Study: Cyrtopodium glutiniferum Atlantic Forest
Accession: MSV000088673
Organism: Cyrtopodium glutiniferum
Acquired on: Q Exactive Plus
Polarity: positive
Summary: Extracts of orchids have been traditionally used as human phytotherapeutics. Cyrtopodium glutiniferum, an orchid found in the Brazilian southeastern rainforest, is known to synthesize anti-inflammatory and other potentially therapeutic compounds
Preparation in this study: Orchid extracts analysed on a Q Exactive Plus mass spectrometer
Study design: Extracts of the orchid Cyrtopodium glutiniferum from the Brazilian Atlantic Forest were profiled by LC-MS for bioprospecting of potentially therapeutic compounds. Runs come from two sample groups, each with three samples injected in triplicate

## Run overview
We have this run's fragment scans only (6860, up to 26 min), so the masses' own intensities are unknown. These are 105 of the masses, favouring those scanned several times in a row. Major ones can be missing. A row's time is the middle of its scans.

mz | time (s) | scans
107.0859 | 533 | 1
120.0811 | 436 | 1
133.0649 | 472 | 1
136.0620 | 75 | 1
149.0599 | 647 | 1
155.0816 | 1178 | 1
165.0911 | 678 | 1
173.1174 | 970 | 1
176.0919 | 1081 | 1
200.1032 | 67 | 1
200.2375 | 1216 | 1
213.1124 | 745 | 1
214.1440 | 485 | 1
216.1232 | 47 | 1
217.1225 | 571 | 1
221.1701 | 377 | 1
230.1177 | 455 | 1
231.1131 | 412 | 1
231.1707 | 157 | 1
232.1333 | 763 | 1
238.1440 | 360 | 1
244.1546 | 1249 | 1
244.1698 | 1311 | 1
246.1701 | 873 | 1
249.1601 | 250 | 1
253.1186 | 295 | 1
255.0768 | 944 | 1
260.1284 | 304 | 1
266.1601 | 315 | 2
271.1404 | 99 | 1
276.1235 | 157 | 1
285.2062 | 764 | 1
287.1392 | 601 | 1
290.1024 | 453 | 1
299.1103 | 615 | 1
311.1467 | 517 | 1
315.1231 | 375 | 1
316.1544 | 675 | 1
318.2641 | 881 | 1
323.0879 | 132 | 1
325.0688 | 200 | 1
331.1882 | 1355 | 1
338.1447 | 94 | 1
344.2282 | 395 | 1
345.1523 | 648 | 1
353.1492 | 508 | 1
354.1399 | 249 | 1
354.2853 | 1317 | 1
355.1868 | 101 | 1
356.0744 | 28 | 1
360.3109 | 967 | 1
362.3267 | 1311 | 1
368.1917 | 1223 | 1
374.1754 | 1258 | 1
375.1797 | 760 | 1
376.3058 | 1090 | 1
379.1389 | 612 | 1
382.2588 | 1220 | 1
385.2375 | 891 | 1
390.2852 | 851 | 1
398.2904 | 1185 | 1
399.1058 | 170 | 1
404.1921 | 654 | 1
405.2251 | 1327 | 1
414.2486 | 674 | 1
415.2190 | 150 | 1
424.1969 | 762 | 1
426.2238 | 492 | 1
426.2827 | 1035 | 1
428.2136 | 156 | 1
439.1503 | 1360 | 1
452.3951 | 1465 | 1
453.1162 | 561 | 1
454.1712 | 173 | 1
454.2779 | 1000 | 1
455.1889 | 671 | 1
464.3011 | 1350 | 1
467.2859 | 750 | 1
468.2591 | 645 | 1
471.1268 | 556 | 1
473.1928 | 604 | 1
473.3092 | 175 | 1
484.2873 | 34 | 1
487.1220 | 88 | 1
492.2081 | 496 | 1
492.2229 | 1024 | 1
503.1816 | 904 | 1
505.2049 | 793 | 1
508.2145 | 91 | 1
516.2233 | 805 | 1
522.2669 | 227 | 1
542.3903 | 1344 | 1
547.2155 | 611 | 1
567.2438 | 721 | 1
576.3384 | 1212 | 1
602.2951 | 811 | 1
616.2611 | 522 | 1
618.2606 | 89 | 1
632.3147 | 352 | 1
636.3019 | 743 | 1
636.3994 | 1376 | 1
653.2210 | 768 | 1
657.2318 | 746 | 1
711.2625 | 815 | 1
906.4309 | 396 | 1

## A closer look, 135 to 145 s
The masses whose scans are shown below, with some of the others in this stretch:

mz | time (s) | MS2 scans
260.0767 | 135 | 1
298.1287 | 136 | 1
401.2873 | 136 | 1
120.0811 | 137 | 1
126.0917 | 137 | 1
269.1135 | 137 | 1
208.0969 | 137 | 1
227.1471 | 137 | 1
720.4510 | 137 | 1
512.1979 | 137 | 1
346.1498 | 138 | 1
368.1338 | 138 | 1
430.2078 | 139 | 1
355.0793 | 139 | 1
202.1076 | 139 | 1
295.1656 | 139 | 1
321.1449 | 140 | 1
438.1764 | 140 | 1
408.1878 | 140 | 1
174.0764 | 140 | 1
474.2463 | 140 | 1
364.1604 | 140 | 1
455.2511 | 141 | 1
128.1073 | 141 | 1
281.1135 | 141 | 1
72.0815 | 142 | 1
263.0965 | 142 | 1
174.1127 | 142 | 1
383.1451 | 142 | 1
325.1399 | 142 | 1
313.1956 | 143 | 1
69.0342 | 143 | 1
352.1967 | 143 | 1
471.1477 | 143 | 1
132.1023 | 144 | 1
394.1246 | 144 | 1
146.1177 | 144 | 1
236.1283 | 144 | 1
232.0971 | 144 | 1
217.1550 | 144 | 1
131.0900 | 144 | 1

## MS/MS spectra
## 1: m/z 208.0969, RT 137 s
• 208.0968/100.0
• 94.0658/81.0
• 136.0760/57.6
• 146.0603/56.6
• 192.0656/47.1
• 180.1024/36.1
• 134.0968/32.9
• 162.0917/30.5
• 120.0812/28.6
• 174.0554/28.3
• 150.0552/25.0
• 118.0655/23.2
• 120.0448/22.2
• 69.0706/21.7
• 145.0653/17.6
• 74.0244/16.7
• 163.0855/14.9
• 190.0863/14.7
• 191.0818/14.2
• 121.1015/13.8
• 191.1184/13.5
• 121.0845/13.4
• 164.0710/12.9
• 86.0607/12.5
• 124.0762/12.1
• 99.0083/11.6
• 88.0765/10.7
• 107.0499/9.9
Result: Ion C11H14NO3+, likely [M+H]+ of C11H13NO3; structure open.
Fragment ions:
69.0706 = C5H9+
74.0244 = C2H4NO2+
86.0607 = C4H8NO+
88.0765 = C4H10NO+
94.0658 = C6H8N+
99.0083 = C4H3O3+
107.0499 = C7H7O+
118.0655 = C8H8N+ (loss of C3H6O3)
120.0448 = C7H6NO+ (loss of C4H8O2)
120.0812 = C8H10N+ (loss of C3H4O3)
121.1015 = C9H13+ (loss of C2HNO3)
124.0762 = C7H10NO+ (loss of C4H4O2)
134.0968 = C9H12N+ (loss of C2H2O3)
136.0760 = C8H10NO+ (loss of C3H4O2)
145.0653 = C10H9O+ (loss of CH5NO2)
146.0603 = C9H8NO+ (loss of C2H6O2)
150.0552 = C8H8NO2+ (loss of C3H6O)
162.0917 = C10H12NO+ (loss of CH2O2)
164.0710 = C9H10NO2+ (loss of C2H4O)
174.0554 = C10H8NO2+
180.1024 = C10H14NO2+ (loss of CO)
190.0863 = C11H12NO2+ (loss of H2O)
192.0656 = C10H10NO3+ (loss of CH4)
208.0968 = precursor

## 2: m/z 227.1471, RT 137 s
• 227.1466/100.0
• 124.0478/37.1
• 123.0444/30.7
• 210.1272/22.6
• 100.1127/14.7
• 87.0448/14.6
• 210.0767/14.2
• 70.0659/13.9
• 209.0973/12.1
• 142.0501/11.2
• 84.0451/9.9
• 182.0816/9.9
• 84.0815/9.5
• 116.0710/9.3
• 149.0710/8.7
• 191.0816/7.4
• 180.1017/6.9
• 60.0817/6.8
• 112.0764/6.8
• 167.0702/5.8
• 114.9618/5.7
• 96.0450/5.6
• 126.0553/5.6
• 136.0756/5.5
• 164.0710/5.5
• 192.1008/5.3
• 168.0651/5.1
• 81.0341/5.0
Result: Fragments with one fitting formula: 116.0710 C5H10NO2+, 100.1127 C6H14N+, 84.0815 C5H10N+, 81.0341 C5H5O+, 70.0659 C4H8N+. Often a marker: 84.0815 (lysine or pipecolate immonium), 70.0659 (proline immonium); isomers are possible. No confident formula. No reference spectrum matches.

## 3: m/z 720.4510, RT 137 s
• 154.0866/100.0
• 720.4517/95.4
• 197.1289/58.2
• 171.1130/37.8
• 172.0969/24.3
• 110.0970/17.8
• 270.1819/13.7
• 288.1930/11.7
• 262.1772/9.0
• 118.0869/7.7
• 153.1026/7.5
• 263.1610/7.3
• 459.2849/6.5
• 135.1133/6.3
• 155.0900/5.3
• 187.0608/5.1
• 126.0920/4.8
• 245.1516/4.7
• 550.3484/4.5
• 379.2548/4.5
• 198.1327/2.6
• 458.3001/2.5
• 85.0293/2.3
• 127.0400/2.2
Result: Fragments with one fitting formula: 154.0866 C8H12NO2+, 153.1026 C8H13N2O+, 135.1133 C5H15N2O2+, 118.0869 C5H12NO2+, 110.0970 C7H12N+. No confident formula. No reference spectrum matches.

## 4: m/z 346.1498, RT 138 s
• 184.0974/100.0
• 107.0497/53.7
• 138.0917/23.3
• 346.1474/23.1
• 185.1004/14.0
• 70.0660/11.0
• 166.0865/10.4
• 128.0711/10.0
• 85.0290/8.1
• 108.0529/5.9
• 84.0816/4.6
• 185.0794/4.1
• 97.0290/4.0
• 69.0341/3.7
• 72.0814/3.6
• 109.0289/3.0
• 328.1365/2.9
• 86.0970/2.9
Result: Best ion formula, uncertain: C15H24NO8+. A better scan would help confirm this.
Fragment ions:
85.0290 = C4H5O2+
107.0497 = C7H7O+
166.0865 = C9H12NO2+
184.0974 = C9H14NO3+
346.1474 = precursor

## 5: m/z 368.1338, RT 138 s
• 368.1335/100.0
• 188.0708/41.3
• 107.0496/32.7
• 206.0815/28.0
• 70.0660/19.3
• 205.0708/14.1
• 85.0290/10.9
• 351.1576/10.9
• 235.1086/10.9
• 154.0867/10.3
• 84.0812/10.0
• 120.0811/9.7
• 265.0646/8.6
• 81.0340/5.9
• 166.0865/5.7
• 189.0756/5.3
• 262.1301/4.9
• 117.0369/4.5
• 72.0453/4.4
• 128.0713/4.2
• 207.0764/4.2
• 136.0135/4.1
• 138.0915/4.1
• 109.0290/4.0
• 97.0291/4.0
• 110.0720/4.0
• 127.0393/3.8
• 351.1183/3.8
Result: Best ion formula, uncertain: C17H22NO8+.
Fragment ions:
70.0660 = C4H8N+
72.0453 = C3H6NO+
81.0340 = C5H5O+
84.0812 = C5H10N+
85.0290 = C4H5O2+
97.0291 = C5H5O2+
107.0496 = C7H7O+
109.0290 = C6H5O2+
120.0811 = C8H10N+
127.0393 = C6H7O3+
128.0713 = C6H10NO2+
138.0915 = C8H12NO+
154.0867 = C8H12NO2+
166.0865 = C9H12NO2+
188.0708 = C11H10NO2+
205.0708 = C8H13O6+
206.0815 = C11H12NO3+
368.1335 = precursor

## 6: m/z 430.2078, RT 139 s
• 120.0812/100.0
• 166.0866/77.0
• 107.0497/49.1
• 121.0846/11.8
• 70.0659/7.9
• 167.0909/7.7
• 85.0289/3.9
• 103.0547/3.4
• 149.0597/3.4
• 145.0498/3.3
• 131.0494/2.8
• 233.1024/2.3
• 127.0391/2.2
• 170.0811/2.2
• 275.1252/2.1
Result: Best ion formula, uncertain: C20H32NO9+. This ion alone may not settle the call.
Fragment ions:
70.0659 = C4H8N+
107.0497 = C7H7O+
120.0812 = C8H10N+
166.0866 = C9H12NO2+

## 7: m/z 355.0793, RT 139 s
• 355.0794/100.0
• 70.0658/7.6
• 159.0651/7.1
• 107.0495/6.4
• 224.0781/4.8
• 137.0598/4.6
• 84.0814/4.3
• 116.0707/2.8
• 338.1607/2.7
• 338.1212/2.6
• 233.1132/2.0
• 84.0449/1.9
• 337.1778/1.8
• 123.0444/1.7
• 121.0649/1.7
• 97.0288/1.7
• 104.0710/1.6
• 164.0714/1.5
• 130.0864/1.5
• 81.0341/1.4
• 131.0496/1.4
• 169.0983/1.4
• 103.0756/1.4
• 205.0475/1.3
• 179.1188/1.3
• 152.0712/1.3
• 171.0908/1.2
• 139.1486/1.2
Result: Fragments with one fitting formula: 169.0983 C8H13N2O2+, 152.0712 C8H10NO2+, 139.1486 C10H19+, 130.0864 C6H12NO2+, 123.0444 C7H7O2+, 121.0649 C8H9O+, 116.0707 C5H10NO2+, 107.0495 C7H7O+, 104.0710 C4H10NO2+, 103.0756 C5H11O2+, 97.0288 C5H5O2+, 84.0814 C5H10N+, 84.0449 C4H6NO+, 81.0341 C5H5O+, 70.0658 C4H8N+. Often a marker: 84.0814 (lysine or pipecolate immonium), 84.0449 (glutamate or glutamine fragment), 70.0658 (proline immonium); isomers are possible. No confident formula. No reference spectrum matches.

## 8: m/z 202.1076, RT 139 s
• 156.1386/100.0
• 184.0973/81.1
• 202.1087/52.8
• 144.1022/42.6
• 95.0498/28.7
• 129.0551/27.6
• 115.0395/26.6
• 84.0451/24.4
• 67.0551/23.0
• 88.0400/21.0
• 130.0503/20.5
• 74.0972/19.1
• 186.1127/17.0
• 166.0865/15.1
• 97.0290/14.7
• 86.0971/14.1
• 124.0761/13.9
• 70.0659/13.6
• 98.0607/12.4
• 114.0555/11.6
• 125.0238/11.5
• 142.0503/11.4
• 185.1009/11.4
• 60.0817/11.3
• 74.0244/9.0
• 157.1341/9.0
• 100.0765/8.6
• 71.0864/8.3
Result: Ion C9H16NO4+, likely [M+H]+ of C9H15NO4; structure open.
Fragment ions:
60.0817 = C3H10N+
67.0551 = C5H7+
70.0659 = C4H8N+
71.0864 = C5H11+
74.0244 = C2H4NO2+
74.0972 = C4H12N+
84.0451 = C4H6NO+
86.0971 = C5H12N+
88.0400 = C3H6NO2+
95.0498 = C6H7O+
97.0290 = C5H5O2+
98.0607 = C5H8NO+
100.0765 = C5H10NO+
114.0555 = C5H8NO2+ (loss of C4H8O2)
115.0395 = C5H7O3+ (loss of C4H9NO)
124.0761 = C7H10NO+ (loss of C2H6O3)
125.0238 = C6H5O3+
129.0551 = C6H9O3+ (loss of C3H7NO)
130.0503 = C5H8NO3+ (loss of C4H8O)
142.0503 = C6H8NO3+ (loss of C3H8O)
144.1022 = C7H14NO2+ (loss of C2H2O2)
166.0865 = C9H12NO2+ (loss of 2 H2O)
184.0973 = C9H14NO3+ (loss of H2O)
202.1087 = precursor

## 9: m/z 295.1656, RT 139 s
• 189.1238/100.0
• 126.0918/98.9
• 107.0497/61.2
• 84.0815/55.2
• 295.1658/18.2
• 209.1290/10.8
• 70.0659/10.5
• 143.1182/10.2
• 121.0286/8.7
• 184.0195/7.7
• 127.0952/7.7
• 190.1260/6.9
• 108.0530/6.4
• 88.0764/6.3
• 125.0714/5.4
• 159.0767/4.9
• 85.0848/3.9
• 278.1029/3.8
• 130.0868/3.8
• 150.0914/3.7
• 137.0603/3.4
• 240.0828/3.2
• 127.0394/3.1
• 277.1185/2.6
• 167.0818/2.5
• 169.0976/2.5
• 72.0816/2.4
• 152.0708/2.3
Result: Tentatively CC(=O)NC(CCCCNCc1ccccc1O)C(=O)O or a related isomer (C15H22N2O4, [M+H]+). Class: Carboxylic acids and derivatives.
Fragment ions:
70.0659 = C4H8N+
84.0815 = C5H10N+
88.0764 = C4H10NO+
107.0497 = C7H7O+
121.0286 = C7H5O2+
125.0714 = C6H9N2O+
126.0918 = C7H12NO+
143.1182 = C7H15N2O+
159.0767 = C6H11N2O3+
189.1238 = C8H17N2O3+
209.1290 = C11H17N2O2+ (loss of C4H6O2)
295.1658 = precursor

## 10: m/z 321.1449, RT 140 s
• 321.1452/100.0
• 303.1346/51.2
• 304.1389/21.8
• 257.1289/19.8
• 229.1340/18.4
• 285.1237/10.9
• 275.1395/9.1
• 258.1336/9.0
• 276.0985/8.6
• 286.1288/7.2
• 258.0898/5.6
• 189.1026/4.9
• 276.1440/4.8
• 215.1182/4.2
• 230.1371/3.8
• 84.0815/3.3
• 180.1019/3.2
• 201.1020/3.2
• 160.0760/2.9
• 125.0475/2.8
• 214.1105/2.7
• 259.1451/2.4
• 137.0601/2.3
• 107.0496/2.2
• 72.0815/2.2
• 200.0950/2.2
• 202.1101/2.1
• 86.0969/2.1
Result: Best ion formula, uncertain: C16H21N2O5+. A better scan would help confirm this.
Fragment ions:
72.0815 = C4H10N+
84.0815 = C5H10N+
86.0969 = C5H12N+
107.0496 = C7H7O+
137.0601 = C8H9O2+
160.0760 = C10H10NO+
180.1019 = C10H14NO2+
189.1026 = C11H13N2O+
215.1182 = C13H15N2O+
229.1340 = C14H17N2O+ (loss of C2H4O4)
257.1289 = C15H17N2O2+ (loss of CH2O2 + H2O)
258.0898 = C15H14O4+•
259.1451 = C15H19N2O2+ (loss of CH2O3)
275.1395 = C15H19N2O3+ (loss of CH2O2)
285.1237 = C16H17N2O3+ (loss of 2 H2O)
303.1346 = C16H19N2O4+ (loss of H2O)
321.1452 = precursor

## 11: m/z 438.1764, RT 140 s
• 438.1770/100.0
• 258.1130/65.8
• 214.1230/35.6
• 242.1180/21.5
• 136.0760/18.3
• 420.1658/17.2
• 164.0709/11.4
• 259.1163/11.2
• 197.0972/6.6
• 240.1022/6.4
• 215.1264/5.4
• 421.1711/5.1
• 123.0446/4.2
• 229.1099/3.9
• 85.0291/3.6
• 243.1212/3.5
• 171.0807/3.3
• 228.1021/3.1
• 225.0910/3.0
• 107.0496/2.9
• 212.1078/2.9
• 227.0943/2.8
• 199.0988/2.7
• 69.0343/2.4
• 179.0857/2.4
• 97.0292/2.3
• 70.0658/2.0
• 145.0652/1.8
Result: Ion C21H28NO9+, likely [M+H]+ of C21H27NO9; structure open.
Fragment ions:
85.0291 = C4H5O2+
107.0496 = C7H7O+
123.0446 = C7H7O2+
136.0760 = C8H10NO+
164.0709 = C9H10NO2+
171.0807 = C12H11O+
197.0972 = C14H13O+
212.1078 = C14H14NO+
214.1230 = C14H16NO+
225.0910 = C15H13O2+
228.1021 = C14H14NO2+
240.1022 = C15H14NO2+
242.1180 = C15H16NO2+
258.1130 = C15H16NO3+
420.1658 = C21H26NO8+ (loss of H2O)
438.1770 = precursor

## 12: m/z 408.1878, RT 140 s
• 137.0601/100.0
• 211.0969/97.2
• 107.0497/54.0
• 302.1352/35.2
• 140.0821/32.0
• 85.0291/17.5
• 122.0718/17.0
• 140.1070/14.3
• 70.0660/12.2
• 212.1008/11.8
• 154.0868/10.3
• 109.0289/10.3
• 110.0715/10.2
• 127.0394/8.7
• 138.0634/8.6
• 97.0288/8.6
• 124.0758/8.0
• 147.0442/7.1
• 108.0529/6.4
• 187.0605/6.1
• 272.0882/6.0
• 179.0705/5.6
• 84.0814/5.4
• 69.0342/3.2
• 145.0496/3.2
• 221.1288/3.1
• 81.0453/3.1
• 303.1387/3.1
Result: Fragments with one fitting formula: 154.0868 C8H12NO2+, 140.0821 C6H10N3O+, 127.0394 C6H7O3+, 124.0758 C7H10NO+, 122.0718 C6H8N3+, 110.0715 C5H8N3+, 109.0289 C6H5O2+, 107.0497 C7H7O+, 97.0288 C5H5O2+, 85.0291 C4H5O2+, 84.0814 C5H10N+. Formula candidates: C18H26N5O6+ 0.20. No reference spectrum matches.

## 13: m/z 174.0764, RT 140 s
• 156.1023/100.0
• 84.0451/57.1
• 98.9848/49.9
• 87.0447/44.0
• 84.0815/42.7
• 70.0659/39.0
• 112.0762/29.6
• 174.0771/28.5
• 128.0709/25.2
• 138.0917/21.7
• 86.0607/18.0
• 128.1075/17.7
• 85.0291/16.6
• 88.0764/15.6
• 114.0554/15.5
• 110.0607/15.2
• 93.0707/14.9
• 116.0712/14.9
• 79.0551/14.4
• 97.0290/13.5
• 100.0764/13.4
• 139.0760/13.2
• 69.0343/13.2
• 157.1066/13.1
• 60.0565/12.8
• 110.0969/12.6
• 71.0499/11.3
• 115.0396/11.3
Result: Composition C7H12NO4+; not identified further.
Fragment ions:
69.0343 = C4H5O+
70.0659 = C4H8N+
71.0499 = C4H7O+
79.0551 = C6H7+ (loss of CH5NO4)
84.0451 = C4H6NO+ (loss of C3H6O3)
84.0815 = C5H10N+ (loss of C2H2O4)
85.0291 = C4H5O2+ (loss of C3H7NO2)
86.0607 = C4H8NO+ (loss of C3H4O3)
87.0447 = C4H7O2+ (loss of C3H5NO2)
88.0764 = C4H10NO+ (loss of C3H2O3)
97.0290 = C5H5O2+ (loss of C2H7NO2)
100.0764 = C5H10NO+ (loss of C2H2O3)
110.0607 = C6H8NO+ (loss of CH2O2 + H2O)
112.0762 = C6H10NO+ (loss of CH2O3)
114.0554 = C5H8NO2+ (loss of C2H4O2)
115.0396 = C5H7O3+ (loss of C2H5NO)
116.0712 = C5H10NO2+ (loss of C2H2O2)
128.0709 = C6H10NO2+ (loss of CH2O2)
174.0771 = precursor

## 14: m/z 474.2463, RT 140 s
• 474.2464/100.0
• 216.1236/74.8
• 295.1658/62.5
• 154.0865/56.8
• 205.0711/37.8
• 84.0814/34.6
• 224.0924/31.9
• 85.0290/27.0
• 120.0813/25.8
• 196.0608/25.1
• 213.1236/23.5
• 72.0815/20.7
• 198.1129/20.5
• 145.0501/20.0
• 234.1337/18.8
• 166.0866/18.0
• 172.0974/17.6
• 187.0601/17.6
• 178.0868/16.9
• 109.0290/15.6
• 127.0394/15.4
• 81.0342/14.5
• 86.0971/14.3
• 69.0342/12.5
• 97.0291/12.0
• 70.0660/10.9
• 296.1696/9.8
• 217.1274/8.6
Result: Fragments with one fitting formula: 172.0974 C8H14NO3+, 154.0865 C8H12NO2+, 145.0501 C6H9O4+, 127.0394 C6H7O3+, 120.0813 C8H10N+, 109.0290 C6H5O2+, 97.0291 C5H5O2+, 86.0971 C5H12N+, 85.0290 C4H5O2+, 84.0814 C5H10N+, 81.0342 C5H5O+, 72.0815 C4H10N+, 69.0342 C4H5O+. Often a marker: 120.0813 (phenylalanine immonium), 86.0971 (leucine or isoleucine immonium), 84.0814 (lysine or pipecolate immonium); isomers are possible. No confident formula. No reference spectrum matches.

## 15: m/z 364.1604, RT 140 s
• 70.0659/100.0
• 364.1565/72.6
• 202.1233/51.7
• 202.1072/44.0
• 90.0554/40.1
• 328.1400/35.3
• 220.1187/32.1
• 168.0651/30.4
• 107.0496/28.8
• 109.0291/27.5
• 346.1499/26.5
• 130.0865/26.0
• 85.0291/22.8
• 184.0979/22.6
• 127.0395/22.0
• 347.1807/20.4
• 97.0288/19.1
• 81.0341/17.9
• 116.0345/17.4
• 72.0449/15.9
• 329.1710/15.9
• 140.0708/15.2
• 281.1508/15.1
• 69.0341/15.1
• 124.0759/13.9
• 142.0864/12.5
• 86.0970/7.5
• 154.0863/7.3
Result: Precursor loses H2O to 346.1499, 2 H2O to 328.1400, C6H10O5 to 202.1072, C6H12O6 to 184.0979. Fragments with one fitting formula: 142.0864 C7H12NO2+, 140.0708 C7H10NO2+, 130.0865 C6H12NO2+, 127.0395 C6H7O3+, 124.0759 C7H10NO+, 116.0345 C4H6NO3+, 109.0291 C6H5O2+, 107.0496 C7H7O+, 97.0288 C5H5O2+, 90.0554 C3H8NO2+, 86.0970 C5H12N+, 85.0291 C4H5O2+, 81.0341 C5H5O+, 72.0449 C3H6NO+, 70.0659 C4H8N+, 69.0341 C4H5O+. Often a marker: 70.0659 (proline immonium); isomers are possible. No confident formula. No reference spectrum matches.

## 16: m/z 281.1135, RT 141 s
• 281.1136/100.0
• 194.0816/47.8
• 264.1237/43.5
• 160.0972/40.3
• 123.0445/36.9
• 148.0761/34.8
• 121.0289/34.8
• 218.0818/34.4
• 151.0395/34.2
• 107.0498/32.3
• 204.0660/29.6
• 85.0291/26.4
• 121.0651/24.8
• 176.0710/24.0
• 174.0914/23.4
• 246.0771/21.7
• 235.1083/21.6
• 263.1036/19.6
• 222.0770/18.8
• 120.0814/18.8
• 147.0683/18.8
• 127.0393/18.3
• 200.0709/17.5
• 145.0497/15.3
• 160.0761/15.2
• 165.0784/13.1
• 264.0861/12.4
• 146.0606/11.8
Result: Tentatively NC(=O)CC(NC(Cc1ccccc1)C(=O)O)C(=O)O or a related isomer (C13H16N2O5, [M+H]+).
Fragment ions:
85.0291 = C4H5O2+
107.0498 = C7H7O+
120.0814 = C8H10N+
121.0289 = C7H5O2+
121.0651 = C8H9O+
123.0445 = C7H7O2+
127.0393 = C6H7O3+
145.0497 = C6H9O4+
146.0606 = C9H8NO+
147.0683 = C9H9NO+•
148.0761 = C9H10NO+
151.0395 = C8H7O3+
160.0761 = C10H10NO+
160.0972 = C7H14NO3+
165.0784 = C9H11NO2+•
174.0914 = C11H12NO+
176.0710 = C10H10NO2+
194.0816 = C10H12NO3+ (loss of C3H5NO2)
200.0709 = C12H10NO2+
204.0660 = C11H10NO3+ (loss of C2H7NO2)
218.0818 = C12H12NO3+ (loss of CH5NO2)
222.0770 = C11H12NO4+ (loss of C2H5NO)
235.1083 = C12H15N2O3+ (loss of CH2O2)
246.0771 = C13H12NO4+ (loss of H2O + NH3)
263.1036 = C13H15N2O4+ (loss of H2O)
281.1136 = precursor
Possible structures for C13H16N2O5 [M+H]+ (probability):
29% NC(=O)CC(NC(Cc1ccccc1)C(=O)O)C(=O)O
71% something else

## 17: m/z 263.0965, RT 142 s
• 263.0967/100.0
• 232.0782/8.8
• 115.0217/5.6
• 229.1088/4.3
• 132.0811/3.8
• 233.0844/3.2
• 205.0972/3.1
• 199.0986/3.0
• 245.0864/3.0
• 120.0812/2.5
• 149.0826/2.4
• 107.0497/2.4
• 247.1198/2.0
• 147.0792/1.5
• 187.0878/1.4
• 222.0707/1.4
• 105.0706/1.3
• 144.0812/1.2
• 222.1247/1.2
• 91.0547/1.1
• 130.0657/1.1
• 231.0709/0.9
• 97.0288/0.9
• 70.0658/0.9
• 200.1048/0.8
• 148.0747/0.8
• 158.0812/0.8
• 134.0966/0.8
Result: Level 4: C12H14N4OS | [M+H]+.
Fragment ions:
70.0658 = C4H8N+
91.0547 = C7H7+
105.0706 = C8H9+
107.0497 = C7H7O+
115.0217 = C5H7OS+
120.0812 = C8H10N+
130.0657 = C9H8N+
132.0811 = C9H10N+
134.0966 = C9H12N+
144.0812 = C10H10N+
147.0792 = C8H9N3+•
149.0826 = C7H9N4+
187.0878 = C11H11N2O+ (loss of CH4N2S)
199.0986 = C11H11N4+ (loss of CH4OS)
222.0707 = C10H12N3OS+ (loss of C2H3N)
229.1088 = C12H13N4O+ (loss of H2S)
231.0709 = C11H11N4S+ (loss of CH4O)
232.0782 = C11H12N4S+•
245.0864 = C12H13N4S+ (loss of H2O)
263.0967 = precursor

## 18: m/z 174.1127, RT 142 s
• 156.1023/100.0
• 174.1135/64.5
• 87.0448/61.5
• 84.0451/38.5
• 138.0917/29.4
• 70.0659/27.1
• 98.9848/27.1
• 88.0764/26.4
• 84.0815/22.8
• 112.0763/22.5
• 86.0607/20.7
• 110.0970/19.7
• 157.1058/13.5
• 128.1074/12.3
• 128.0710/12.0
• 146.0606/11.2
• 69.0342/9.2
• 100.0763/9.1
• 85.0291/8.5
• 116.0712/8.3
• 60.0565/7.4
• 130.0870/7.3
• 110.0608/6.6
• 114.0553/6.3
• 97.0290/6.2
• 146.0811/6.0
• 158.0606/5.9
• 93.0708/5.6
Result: Ion C8H16NO3+, likely [M+H]+ of C8H15NO3; structure open.
Fragment ions:
69.0342 = C4H5O+
70.0659 = C4H8N+
84.0451 = C4H6NO+ (loss of C4H10O2)
84.0815 = C5H10N+ (loss of C3H6O3)
85.0291 = C4H5O2+ (loss of C4H11NO)
86.0607 = C4H8NO+ (loss of C4H8O2)
87.0448 = C4H7O2+ (loss of C4H9NO)
88.0764 = C4H10NO+ (loss of C4H6O2)
93.0708 = C7H9+
97.0290 = C5H5O2+
100.0763 = C5H10NO+ (loss of C3H6O2)
110.0608 = C6H8NO+
110.0970 = C7H12N+ (loss of CH2O2 + H2O)
112.0763 = C6H10NO+ (loss of C2H6O2)
114.0553 = C5H8NO2+ (loss of C3H8O)
116.0712 = C5H10NO2+ (loss of C3H6O)
128.0710 = C6H10NO2+ (loss of C2H6O)
128.1074 = C7H14NO+ (loss of CH2O2)
130.0870 = C6H12NO2+ (loss of C2H4O)
138.0917 = C8H12NO+ (loss of 2 H2O)
146.0811 = C6H12NO3+ (loss of C2H4)
156.1023 = C8H14NO2+ (loss of H2O)
174.1135 = precursor

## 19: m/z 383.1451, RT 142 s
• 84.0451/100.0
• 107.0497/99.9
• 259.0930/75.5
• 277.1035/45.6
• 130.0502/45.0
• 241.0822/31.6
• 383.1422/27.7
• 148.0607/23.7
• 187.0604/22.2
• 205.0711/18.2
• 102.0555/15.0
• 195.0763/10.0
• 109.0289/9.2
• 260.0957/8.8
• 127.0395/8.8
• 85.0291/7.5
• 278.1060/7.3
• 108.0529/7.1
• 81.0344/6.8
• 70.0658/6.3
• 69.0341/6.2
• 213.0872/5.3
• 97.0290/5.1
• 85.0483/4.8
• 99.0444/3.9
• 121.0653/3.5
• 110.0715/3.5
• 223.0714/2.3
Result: Ion C17H23N2O8+, likely [M+H]+ of C17H22N2O8; structure open. Class: Carboxylic acids and derivatives.
Fragment ions:
69.0341 = C4H5O+
70.0658 = C4H8N+
81.0344 = C5H5O+
84.0451 = C4H6NO+
85.0291 = C4H5O2+
97.0290 = C5H5O2+
102.0555 = C4H8NO2+
107.0497 = C7H7O+
109.0289 = C6H5O2+
127.0395 = C6H7O3+
130.0502 = C5H8NO3+
148.0607 = C5H10NO4+
187.0604 = C8H11O5+
195.0763 = C9H11N2O3+
205.0711 = C8H13O6+
213.0872 = C9H13N2O4+
241.0822 = C10H13N2O5+
259.0930 = C10H15N2O6+
277.1035 = C10H17N2O7+
383.1422 = precursor

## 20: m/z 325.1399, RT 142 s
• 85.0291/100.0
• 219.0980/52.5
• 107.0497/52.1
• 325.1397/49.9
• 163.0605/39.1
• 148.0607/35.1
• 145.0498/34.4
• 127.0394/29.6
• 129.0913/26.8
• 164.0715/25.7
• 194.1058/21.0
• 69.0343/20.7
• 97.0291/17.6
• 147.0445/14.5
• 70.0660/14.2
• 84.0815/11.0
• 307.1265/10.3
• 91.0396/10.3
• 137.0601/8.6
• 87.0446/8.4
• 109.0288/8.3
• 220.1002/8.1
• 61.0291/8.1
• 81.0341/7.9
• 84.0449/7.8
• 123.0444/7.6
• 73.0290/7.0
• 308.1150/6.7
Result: Composition C15H21N2O6+; not identified further.
Fragment ions:
61.0291 = C2H5O2+
69.0343 = C4H5O+
70.0660 = C4H8N+
73.0290 = C3H5O2+
81.0341 = C5H5O+
84.0449 = C4H6NO+
84.0815 = C5H10N+
85.0291 = C4H5O2+
87.0446 = C4H7O2+
91.0396 = C3H7O3+
97.0291 = C5H5O2+
107.0497 = C7H7O+
109.0288 = C6H5O2+
123.0444 = C7H7O2+
127.0394 = C6H7O3+
129.0913 = C7H13O2+
137.0601 = C8H9O2+
145.0498 = C6H9O4+
147.0445 = C9H7O2+
148.0607 = C5H10NO4+
163.0605 = C6H11O5+
164.0715 = C9H10NO2+
194.1058 = C10H14N2O2+•
219.0980 = C8H15N2O5+
308.1150 = C15H18NO6+ (loss of NH3)
325.1397 = precursor

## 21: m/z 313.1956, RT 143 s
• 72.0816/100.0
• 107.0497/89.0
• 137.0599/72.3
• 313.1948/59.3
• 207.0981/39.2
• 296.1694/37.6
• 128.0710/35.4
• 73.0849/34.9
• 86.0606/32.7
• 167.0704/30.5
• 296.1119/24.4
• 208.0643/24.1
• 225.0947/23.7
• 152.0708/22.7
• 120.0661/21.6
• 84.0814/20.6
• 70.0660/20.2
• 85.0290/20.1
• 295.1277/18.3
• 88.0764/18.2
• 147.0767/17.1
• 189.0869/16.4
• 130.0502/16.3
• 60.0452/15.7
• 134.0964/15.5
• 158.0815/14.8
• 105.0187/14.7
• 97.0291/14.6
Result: Precursor loses NH3 to 296.1694. Fragments with one fitting formula: 152.0708 C8H10NO2+, 128.0710 C6H10NO2+, 120.0661 C4H10NO3+, 107.0497 C7H7O+, 105.0187 C3H5O4+, 97.0291 C5H5O2+, 88.0764 C4H10NO+, 86.0606 C4H8NO+, 85.0290 C4H5O2+, 84.0814 C5H10N+, 72.0816 C4H10N+. Often a marker: 84.0814 (lysine or pipecolate immonium); isomers are possible. Formula candidates: C16H29N2O2S+ 0.45. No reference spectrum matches.

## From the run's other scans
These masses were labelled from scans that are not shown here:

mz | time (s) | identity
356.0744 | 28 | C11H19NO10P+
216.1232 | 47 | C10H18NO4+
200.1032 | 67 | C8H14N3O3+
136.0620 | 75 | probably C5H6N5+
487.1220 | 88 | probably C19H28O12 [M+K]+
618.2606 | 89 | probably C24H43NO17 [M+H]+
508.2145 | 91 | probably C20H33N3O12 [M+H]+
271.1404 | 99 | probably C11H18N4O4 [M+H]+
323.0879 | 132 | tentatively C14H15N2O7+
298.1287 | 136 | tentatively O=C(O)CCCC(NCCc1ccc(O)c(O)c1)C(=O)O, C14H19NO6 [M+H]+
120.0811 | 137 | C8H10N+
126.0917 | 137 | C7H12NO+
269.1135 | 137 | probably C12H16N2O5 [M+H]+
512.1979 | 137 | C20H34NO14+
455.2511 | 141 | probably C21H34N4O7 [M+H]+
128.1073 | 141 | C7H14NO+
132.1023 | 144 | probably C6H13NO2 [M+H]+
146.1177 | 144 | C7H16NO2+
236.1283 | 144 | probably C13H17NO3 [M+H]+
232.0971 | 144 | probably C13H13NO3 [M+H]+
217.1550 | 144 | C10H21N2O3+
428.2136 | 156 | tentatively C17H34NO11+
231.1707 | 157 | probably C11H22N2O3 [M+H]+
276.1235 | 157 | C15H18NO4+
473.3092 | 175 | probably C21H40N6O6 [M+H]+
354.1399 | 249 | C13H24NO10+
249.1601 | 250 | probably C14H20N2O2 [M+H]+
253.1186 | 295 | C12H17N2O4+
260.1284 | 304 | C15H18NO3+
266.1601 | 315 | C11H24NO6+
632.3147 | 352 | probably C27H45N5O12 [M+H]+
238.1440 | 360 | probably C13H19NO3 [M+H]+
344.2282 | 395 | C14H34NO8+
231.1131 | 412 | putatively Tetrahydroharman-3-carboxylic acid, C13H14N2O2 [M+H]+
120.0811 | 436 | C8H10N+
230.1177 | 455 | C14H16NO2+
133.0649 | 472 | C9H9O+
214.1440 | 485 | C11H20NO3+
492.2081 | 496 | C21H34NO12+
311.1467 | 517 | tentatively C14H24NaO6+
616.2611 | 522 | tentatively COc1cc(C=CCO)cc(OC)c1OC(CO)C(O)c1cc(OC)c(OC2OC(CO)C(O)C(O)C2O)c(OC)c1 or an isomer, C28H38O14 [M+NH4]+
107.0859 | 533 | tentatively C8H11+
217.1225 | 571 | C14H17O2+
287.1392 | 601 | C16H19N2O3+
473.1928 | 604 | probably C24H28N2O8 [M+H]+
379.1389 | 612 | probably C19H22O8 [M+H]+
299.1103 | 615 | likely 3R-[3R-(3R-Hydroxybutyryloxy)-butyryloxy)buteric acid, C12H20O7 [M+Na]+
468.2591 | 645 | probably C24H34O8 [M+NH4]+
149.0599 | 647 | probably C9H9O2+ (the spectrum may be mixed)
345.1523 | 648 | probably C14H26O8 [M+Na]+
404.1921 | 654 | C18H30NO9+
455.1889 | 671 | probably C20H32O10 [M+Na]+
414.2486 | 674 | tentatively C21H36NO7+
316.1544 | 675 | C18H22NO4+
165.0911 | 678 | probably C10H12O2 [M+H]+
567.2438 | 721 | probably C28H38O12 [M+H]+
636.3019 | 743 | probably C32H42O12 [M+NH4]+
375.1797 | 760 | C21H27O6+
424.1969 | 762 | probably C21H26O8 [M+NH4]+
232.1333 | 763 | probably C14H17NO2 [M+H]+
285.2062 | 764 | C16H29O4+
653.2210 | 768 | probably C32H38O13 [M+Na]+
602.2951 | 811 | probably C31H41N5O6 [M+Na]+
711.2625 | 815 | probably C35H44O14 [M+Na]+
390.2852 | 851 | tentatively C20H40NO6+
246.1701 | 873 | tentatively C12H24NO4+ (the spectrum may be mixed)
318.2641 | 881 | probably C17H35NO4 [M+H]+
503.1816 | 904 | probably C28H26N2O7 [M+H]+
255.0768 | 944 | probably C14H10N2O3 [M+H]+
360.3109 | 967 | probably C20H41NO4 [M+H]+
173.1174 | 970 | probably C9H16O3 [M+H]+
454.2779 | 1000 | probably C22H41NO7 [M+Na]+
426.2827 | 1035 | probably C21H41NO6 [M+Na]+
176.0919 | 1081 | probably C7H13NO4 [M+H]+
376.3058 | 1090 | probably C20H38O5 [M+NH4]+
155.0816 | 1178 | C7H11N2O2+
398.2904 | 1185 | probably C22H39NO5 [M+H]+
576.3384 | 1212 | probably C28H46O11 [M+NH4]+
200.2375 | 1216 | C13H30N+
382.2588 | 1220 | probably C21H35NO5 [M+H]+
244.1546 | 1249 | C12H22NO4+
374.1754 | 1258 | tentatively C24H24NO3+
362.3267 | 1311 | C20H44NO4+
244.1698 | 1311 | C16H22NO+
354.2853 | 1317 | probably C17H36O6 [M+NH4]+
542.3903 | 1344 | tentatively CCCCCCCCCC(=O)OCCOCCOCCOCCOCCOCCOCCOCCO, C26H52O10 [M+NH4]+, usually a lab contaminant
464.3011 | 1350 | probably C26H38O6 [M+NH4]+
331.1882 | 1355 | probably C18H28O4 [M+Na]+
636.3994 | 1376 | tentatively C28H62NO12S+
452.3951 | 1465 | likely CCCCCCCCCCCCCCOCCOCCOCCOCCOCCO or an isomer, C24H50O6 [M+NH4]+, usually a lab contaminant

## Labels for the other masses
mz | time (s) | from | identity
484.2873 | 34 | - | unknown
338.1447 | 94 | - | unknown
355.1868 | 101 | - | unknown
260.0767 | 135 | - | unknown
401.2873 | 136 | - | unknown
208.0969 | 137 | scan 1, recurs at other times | probably C11H13NO3 [M+H]+ (perhaps background, or a peak's tail)
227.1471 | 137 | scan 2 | unknown
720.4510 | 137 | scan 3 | unknown
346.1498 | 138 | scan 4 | tentatively C15H24NO8+
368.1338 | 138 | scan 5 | tentatively C17H22NO8+
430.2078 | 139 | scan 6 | tentatively C20H32NO9+
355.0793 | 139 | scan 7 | unknown
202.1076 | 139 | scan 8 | probably C9H15NO4 [M+H]+
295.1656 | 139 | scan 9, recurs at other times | tentatively CC(=O)NC(CCCCNCc1ccccc1O)C(=O)O or an isomer, C15H22N2O4 [M+H]+ (perhaps background, or a peak's tail)
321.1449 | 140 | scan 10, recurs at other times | tentatively C16H21N2O5+ (perhaps background, or a peak's tail)
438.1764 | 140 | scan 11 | probably C21H27NO9 [M+H]+
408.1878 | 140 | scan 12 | unknown
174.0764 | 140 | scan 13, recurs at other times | C7H12NO4+ (perhaps background, or a peak's tail)
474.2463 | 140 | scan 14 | unknown
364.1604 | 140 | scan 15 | unknown
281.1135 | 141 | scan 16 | tentatively NC(=O)CC(NC(Cc1ccccc1)C(=O)O)C(=O)O or an isomer, C13H16N2O5 [M+H]+
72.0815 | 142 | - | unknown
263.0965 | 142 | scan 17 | probably C12H14N4OS [M+H]+
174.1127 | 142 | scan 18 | probably C8H15NO3 [M+H]+
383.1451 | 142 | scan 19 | probably C17H22N2O8 [M+H]+
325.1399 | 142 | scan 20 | C15H21N2O6+
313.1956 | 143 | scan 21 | unknown
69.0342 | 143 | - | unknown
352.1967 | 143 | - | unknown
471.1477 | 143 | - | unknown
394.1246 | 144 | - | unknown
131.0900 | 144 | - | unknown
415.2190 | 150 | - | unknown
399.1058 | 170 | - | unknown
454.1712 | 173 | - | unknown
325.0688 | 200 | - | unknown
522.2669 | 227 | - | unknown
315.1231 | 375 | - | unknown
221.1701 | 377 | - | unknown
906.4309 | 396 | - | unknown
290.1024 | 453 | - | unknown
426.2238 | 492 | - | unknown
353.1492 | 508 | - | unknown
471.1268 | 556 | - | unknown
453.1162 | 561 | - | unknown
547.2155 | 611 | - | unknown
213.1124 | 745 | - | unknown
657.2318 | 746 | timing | probably [M+K]+ of the molecule that gives 636.3019 (C32H42O12)
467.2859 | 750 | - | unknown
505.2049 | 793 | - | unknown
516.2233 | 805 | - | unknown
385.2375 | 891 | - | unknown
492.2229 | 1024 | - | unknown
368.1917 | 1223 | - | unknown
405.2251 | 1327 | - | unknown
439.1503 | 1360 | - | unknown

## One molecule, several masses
- At 743 s, 2 masses probably come from one molecule, C32H42O12: 636.3019 [M+NH4]+ and 657.2318 [M+K]+.